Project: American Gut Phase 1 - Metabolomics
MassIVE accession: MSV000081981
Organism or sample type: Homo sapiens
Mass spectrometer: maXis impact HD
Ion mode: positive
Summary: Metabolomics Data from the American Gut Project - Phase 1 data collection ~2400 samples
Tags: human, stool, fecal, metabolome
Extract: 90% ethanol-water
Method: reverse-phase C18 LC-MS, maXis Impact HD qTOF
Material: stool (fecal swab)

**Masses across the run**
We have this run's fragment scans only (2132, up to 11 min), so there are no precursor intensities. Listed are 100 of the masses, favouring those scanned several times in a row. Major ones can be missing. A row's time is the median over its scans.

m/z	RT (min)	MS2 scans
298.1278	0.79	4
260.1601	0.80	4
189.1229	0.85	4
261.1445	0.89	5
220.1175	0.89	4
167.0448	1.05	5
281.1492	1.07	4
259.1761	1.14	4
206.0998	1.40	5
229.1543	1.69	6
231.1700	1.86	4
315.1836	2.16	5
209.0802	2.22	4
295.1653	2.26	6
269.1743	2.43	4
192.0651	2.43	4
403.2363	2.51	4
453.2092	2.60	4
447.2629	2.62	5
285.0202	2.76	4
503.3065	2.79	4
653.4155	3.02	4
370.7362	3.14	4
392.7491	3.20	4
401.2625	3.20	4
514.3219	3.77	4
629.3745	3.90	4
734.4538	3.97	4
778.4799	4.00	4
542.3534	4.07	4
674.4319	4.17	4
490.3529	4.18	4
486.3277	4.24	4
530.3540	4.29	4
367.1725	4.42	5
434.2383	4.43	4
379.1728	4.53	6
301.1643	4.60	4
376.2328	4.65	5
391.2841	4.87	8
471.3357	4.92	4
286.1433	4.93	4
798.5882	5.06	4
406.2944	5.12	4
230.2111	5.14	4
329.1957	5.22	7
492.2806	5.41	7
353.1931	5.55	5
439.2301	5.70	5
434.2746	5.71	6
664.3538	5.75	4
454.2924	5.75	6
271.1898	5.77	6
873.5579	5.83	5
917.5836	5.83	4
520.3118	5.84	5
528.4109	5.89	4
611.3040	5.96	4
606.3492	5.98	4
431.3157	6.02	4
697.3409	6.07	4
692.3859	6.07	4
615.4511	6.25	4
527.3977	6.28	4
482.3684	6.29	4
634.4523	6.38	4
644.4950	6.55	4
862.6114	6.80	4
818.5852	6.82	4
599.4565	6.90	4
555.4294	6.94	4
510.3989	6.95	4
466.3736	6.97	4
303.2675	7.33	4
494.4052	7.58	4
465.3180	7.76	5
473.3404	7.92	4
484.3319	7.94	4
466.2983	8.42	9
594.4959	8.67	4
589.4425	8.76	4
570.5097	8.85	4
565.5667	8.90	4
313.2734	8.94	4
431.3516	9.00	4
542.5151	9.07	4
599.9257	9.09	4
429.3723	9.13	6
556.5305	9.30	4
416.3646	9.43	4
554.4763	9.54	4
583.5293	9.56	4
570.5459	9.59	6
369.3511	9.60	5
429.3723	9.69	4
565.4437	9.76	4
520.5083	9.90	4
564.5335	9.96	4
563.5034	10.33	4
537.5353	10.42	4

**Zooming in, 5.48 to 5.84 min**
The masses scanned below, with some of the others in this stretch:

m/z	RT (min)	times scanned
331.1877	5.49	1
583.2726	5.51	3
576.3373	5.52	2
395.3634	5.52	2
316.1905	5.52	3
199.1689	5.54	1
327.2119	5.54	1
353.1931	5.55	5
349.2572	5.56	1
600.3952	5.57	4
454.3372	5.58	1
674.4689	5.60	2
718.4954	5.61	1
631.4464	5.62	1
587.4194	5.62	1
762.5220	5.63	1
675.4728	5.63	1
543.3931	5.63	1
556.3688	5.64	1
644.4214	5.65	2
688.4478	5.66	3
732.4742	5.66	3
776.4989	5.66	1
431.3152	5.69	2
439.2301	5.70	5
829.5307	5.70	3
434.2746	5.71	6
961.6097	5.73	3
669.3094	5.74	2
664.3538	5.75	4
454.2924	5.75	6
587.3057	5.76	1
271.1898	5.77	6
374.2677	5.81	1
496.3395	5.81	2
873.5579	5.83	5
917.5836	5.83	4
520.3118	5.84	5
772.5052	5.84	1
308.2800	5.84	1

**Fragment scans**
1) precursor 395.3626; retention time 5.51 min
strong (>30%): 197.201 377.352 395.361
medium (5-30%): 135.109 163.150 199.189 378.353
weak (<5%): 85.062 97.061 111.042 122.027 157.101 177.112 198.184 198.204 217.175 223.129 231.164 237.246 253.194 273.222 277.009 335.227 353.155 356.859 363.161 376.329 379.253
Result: Tentative composition C24H47N2O2+.

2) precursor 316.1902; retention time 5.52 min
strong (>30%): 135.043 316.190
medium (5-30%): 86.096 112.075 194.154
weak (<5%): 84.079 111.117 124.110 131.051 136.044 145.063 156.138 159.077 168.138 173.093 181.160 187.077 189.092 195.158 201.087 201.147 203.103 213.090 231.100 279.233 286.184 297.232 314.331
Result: [M+H]+ of C19H25NO3, probably piperettine, O=C(CCCCC=Cc1ccc2c(c1)OCO2)N1CCCCC1. Class: Benzodioxoles.
Fragment ions: 86.096 C5H12N+; 112.075 C6H10NO+; 135.043 C8H7O2+; 168.138 C10H18NO+; 194.154 C12H20NO+; 201.147 C11H21O3+; 213.090 C14H13O2+; 231.100 C14H15O3+ loss of C5H11N; 316.190 precursor
Structure candidates for C19H25NO3 [M+H]+, most likely first: piperettine, O=C(CCCCC=Cc1ccc2c(c1)OCO2)N1CCCCC1: 77%; none of these: 23%

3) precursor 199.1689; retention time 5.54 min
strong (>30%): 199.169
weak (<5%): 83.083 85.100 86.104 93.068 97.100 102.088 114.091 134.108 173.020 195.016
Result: C12H23O2+; most likely C12H22O2 as [M+H]+. No structure assigned.

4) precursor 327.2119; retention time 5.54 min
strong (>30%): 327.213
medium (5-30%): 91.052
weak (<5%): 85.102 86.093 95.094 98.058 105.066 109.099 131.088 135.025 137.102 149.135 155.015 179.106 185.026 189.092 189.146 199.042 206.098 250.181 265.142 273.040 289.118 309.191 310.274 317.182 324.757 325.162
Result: Tentative composition C16H32NaO5+. This ion alone may not settle the call.

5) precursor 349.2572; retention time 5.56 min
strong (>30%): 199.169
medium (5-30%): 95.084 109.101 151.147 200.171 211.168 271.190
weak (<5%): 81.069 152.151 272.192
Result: [M+H]+ of C18H36O6, probably 2-[2-[2-(2-hydroxyethoxy)ethoxy]ethoxy]ethyl decanoate, CCCCCCCCCC(=O)OCCOCCOCCOCCO. Class: Fatty Acyls.
Fragment ions: 95.084 C7H11+; 109.101 C8H13+; 151.147 C11H19+; 199.169 C12H23O2+; 271.190 C15H27O4+
Structure candidates for C18H36O6 [M+H]+, most likely first: 2-[2-[2-(2-hydroxyethoxy)ethoxy]ethoxy]ethyl decanoate, CCCCCCCCCC(=O)OCCOCCOCCOCCO: 71%; none of these: 29%

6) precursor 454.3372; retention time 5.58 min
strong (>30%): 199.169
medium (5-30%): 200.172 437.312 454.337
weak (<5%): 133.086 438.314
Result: [M+NH4]+ of C22H44O8, probably CCCCCCCCCC(=O)OCCOCCOCCOCCOCCOCCO. Class: Fatty Acyls.
Fragment ions: 199.169 C12H23O2+; 454.337 precursor
Structure candidates for C22H44O8 [M+NH4]+, most likely first: CCCCCCCCCC(=O)OCCOCCOCCOCCOCCOCCO: 77%; none of these: 23%

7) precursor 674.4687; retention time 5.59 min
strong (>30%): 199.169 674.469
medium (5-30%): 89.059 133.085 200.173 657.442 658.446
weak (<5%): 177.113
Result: Low-mass fragments fit 133.085 C6H13O3+, 89.059 C4H9O2+. Formula: undetermined. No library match.

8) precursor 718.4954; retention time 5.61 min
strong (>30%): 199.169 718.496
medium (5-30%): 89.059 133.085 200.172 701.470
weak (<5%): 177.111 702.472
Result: Low-mass fragments fit 133.085 C6H13O3+, 89.059 C4H9O2+. Formula: undetermined. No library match.

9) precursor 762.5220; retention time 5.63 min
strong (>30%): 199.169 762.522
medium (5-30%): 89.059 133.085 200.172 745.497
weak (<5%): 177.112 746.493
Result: Low-mass fragments fit 133.085 C6H13O3+, 89.059 C4H9O2+. Formula: undetermined. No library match.

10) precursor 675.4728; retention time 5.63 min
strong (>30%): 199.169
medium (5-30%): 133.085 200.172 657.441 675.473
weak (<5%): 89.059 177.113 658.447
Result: Tentatively CCCCCCCCCC(=O)OCCOCCOCCOCCOCCOCCOCCOCCOCCOCCOCCO (C32H64O13, [M+NH4]+). The selected precursor is its M+1 isotope peak.

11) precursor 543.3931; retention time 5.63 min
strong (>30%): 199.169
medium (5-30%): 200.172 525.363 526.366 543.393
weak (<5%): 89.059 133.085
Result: Tentatively 2-Nonylquinolin-4(1h)-One, CCCCCCCCCc1cc(=O)c2ccccc2[nH]1 or a related isomer (C18H25NO, [2M+H]+). This ion alone may not settle the call.
Fragment ions: 199.169 C12H23O2+; 543.393 precursor

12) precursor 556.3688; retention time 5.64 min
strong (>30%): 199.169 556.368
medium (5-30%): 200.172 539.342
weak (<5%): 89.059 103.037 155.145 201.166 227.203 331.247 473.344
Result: [M+NH4]+ of C26H50O11, probably CCCCCCCCCC(=O)OCCOCCOCCOCCOCCOCCOCCOCC(=O)O. Class: Carboxylic acids and derivatives.
Fragment ions: 199.169 C12H23O2+; 539.342 C26H51O11+ loss of NH3; 556.368 precursor
Structure candidates for C26H50O11 [M+NH4]+, most likely first: CCCCCCCCCC(=O)OCCOCCOCCOCCOCCOCCOCCOCC(=O)O: 77%; none of these: 23%

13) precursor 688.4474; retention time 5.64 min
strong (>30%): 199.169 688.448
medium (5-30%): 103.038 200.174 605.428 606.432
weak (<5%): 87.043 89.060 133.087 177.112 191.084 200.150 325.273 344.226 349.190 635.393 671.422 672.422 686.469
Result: Tentative composition C32H66NO14+. A better scan would help confirm this.
Fragment ions: 103.038 C4H7O3+; 199.169 C12H23O2+; 688.448 precursor

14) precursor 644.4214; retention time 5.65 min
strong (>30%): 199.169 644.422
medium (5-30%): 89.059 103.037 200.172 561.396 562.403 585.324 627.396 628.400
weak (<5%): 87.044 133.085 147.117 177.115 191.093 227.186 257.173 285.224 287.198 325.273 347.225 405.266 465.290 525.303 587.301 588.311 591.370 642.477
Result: Tentatively CCCCCCCCCC(=O)OCCOCCOCCOCCOCCOCCOCCOCCOCCOCC(=O)O (C30H58O13, [M+NH4]+). Class: Carboxylic acids and derivatives.
Fragment ions: 89.059 C4H9O2+; 199.169 C12H23O2+; 287.198 C19H27O2+; 644.422 precursor
Structure candidates for C30H58O13 [M+NH4]+, most likely first: CCCCCCCCCC(=O)OCCOCCOCCOCCOCCOCCOCCOCCOCCOCC(=O)O: 54%; none of these: 46%

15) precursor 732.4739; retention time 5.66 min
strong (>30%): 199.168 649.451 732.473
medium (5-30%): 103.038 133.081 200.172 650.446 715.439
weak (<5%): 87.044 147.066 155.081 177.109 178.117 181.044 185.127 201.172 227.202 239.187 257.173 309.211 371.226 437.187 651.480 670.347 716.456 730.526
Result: C34H70NO15+; most likely C34H66O15 as [M+NH4]+. No structure assigned. A better scan would help confirm this.
Fragment ions: 103.038 C4H7O3+; 199.168 C12H23O2+; 650.446 C33H64NO11+; 732.473 precursor
Structure candidates for C34H66O15 [M+NH4]+, most likely first: CCCCCCCCCC(=O)OCCOCCOCCOCCOCCOCCOCCOCCOCCOCCOCCOCC(=O)O: 46%; CCCCCCCCCC(=O)OCCOC(=O)COCCOCCOCCOCCOCCOCCOCCOCCOCCOCCO (in silico): 3%; none of these: 51%

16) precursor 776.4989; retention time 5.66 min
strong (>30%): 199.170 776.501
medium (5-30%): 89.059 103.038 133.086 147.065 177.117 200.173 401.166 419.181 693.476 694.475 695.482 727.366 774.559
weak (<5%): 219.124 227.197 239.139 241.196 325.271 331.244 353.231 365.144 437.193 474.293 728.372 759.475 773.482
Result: Tentative composition C36H74NO16+.

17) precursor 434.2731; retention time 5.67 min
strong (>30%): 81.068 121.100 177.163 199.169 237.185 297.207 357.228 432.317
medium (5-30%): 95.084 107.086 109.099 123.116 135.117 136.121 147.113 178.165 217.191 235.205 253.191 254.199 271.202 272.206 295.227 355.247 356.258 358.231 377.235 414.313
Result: Composition C21H40NO8+; not identified further. A better scan would help confirm this.
Fragment ions: 95.084 C7H11+; 107.086 C8H11+; 121.100 C9H13+; 123.116 C9H15+; 135.117 C10H15+; 177.163 C13H21+; 199.169 C12H23O2+; 235.205 C16H27O+; 237.185 C15H25O2+; 297.207 C20H27NO+•; 355.247 C20H35O5+ loss of CH5NO3

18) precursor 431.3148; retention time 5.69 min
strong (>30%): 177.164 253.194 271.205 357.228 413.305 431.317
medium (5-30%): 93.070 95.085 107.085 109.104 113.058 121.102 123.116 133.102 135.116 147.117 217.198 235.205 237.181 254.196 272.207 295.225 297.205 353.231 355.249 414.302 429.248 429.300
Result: Low-mass fragments fit 135.116 C10H15+, 123.116 C9H15+, 107.085 C8H11+, 95.085 C7H11+, 93.070 C7H9+. Formula: undetermined. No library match.

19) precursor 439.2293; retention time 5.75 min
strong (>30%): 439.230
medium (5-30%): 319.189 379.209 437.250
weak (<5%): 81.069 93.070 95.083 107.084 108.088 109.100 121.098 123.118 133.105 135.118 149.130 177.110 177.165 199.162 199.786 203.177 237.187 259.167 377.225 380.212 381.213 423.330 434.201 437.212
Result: Tentative composition C21H36NaO8+. A better scan would help confirm this.
Fragment ions: 81.069 C6H9+; 93.070 C7H9+; 109.100 C8H13+; 319.189 C19H27O4+; 439.230 precursor

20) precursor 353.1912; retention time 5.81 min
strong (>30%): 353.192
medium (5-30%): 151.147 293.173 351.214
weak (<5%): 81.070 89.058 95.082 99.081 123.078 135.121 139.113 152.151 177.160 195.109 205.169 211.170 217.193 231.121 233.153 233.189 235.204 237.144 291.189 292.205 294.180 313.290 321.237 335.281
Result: Tentative composition C17H30NaO6+. A better scan would help confirm this.
Fragment ions: 81.070 C6H9+; 99.081 C6H11O+; 123.078 C6H12NaO+; 151.147 C11H19+; 231.121 C11H19O5+; 233.153 C15H21O2+; 233.189 C16H25O+; 235.204 C16H27O+; 237.144 C12H22NaO3+; 293.173 C17H25O4+; 294.180 C17H26O4+•; 353.192 precursor

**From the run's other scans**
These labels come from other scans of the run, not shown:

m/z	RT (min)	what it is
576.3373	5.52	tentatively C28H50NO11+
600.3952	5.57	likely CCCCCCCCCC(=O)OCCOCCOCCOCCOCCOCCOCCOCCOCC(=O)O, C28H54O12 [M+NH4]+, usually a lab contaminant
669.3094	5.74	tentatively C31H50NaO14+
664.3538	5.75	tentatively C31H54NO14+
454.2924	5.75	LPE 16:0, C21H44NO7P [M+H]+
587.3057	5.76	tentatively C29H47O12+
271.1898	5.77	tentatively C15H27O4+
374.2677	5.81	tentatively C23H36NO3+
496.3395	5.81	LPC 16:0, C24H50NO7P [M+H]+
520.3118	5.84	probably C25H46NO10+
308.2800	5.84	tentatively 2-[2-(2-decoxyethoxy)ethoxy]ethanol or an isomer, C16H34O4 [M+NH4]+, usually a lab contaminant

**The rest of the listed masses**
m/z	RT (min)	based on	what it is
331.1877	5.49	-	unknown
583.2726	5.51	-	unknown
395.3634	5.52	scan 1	tentatively C24H47N2O2+
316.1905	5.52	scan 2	likely piperettine, C19H25NO3 [M+H]+
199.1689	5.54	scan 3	probably C12H22O2 [M+H]+
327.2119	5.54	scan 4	tentatively C16H32NaO5+
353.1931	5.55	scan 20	tentatively C17H30NaO6+
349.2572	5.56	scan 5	likely 2-[2-[2-(2-hydroxyethoxy)ethoxy]ethoxy]ethyl decanoate, C18H36O6 [M+H]+, usually a lab contaminant
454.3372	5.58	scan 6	likely CCCCCCCCCC(=O)OCCOCCOCCOCCOCCOCCO, C22H44O8 [M+NH4]+, usually a lab contaminant
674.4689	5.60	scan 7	unknown
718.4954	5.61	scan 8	unknown
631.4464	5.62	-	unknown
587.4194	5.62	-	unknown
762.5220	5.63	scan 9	unknown
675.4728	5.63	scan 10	perhaps an isotope peak of C32H68NO13+
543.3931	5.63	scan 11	tentatively 2-Nonylquinolin-4(1h)-One or an isomer, C18H25NO [2M+H]+
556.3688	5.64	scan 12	likely CCCCCCCCCC(=O)OCCOCCOCCOCCOCCOCCOCCOCC(=O)O, C26H50O11 [M+NH4]+, usually a lab contaminant
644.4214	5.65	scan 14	tentatively CCCCCCCCCC(=O)OCCOCCOCCOCCOCCOCCOCCOCCOCCOCC(=O)O, C30H58O13 [M+NH4]+, usually a lab contaminant
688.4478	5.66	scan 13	tentatively C32H66NO14+, in a PEG-type series, so probably a contaminant
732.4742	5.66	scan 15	probably C34H66O15 [M+NH4]+, in a PEG-type series, so probably a contaminant
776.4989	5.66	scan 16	tentatively C36H74NO16+, in a PEG-type series, so probably a contaminant
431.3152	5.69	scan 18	unknown
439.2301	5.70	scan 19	tentatively C21H36NaO8+
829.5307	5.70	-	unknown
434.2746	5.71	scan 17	probably C21H40NO8+
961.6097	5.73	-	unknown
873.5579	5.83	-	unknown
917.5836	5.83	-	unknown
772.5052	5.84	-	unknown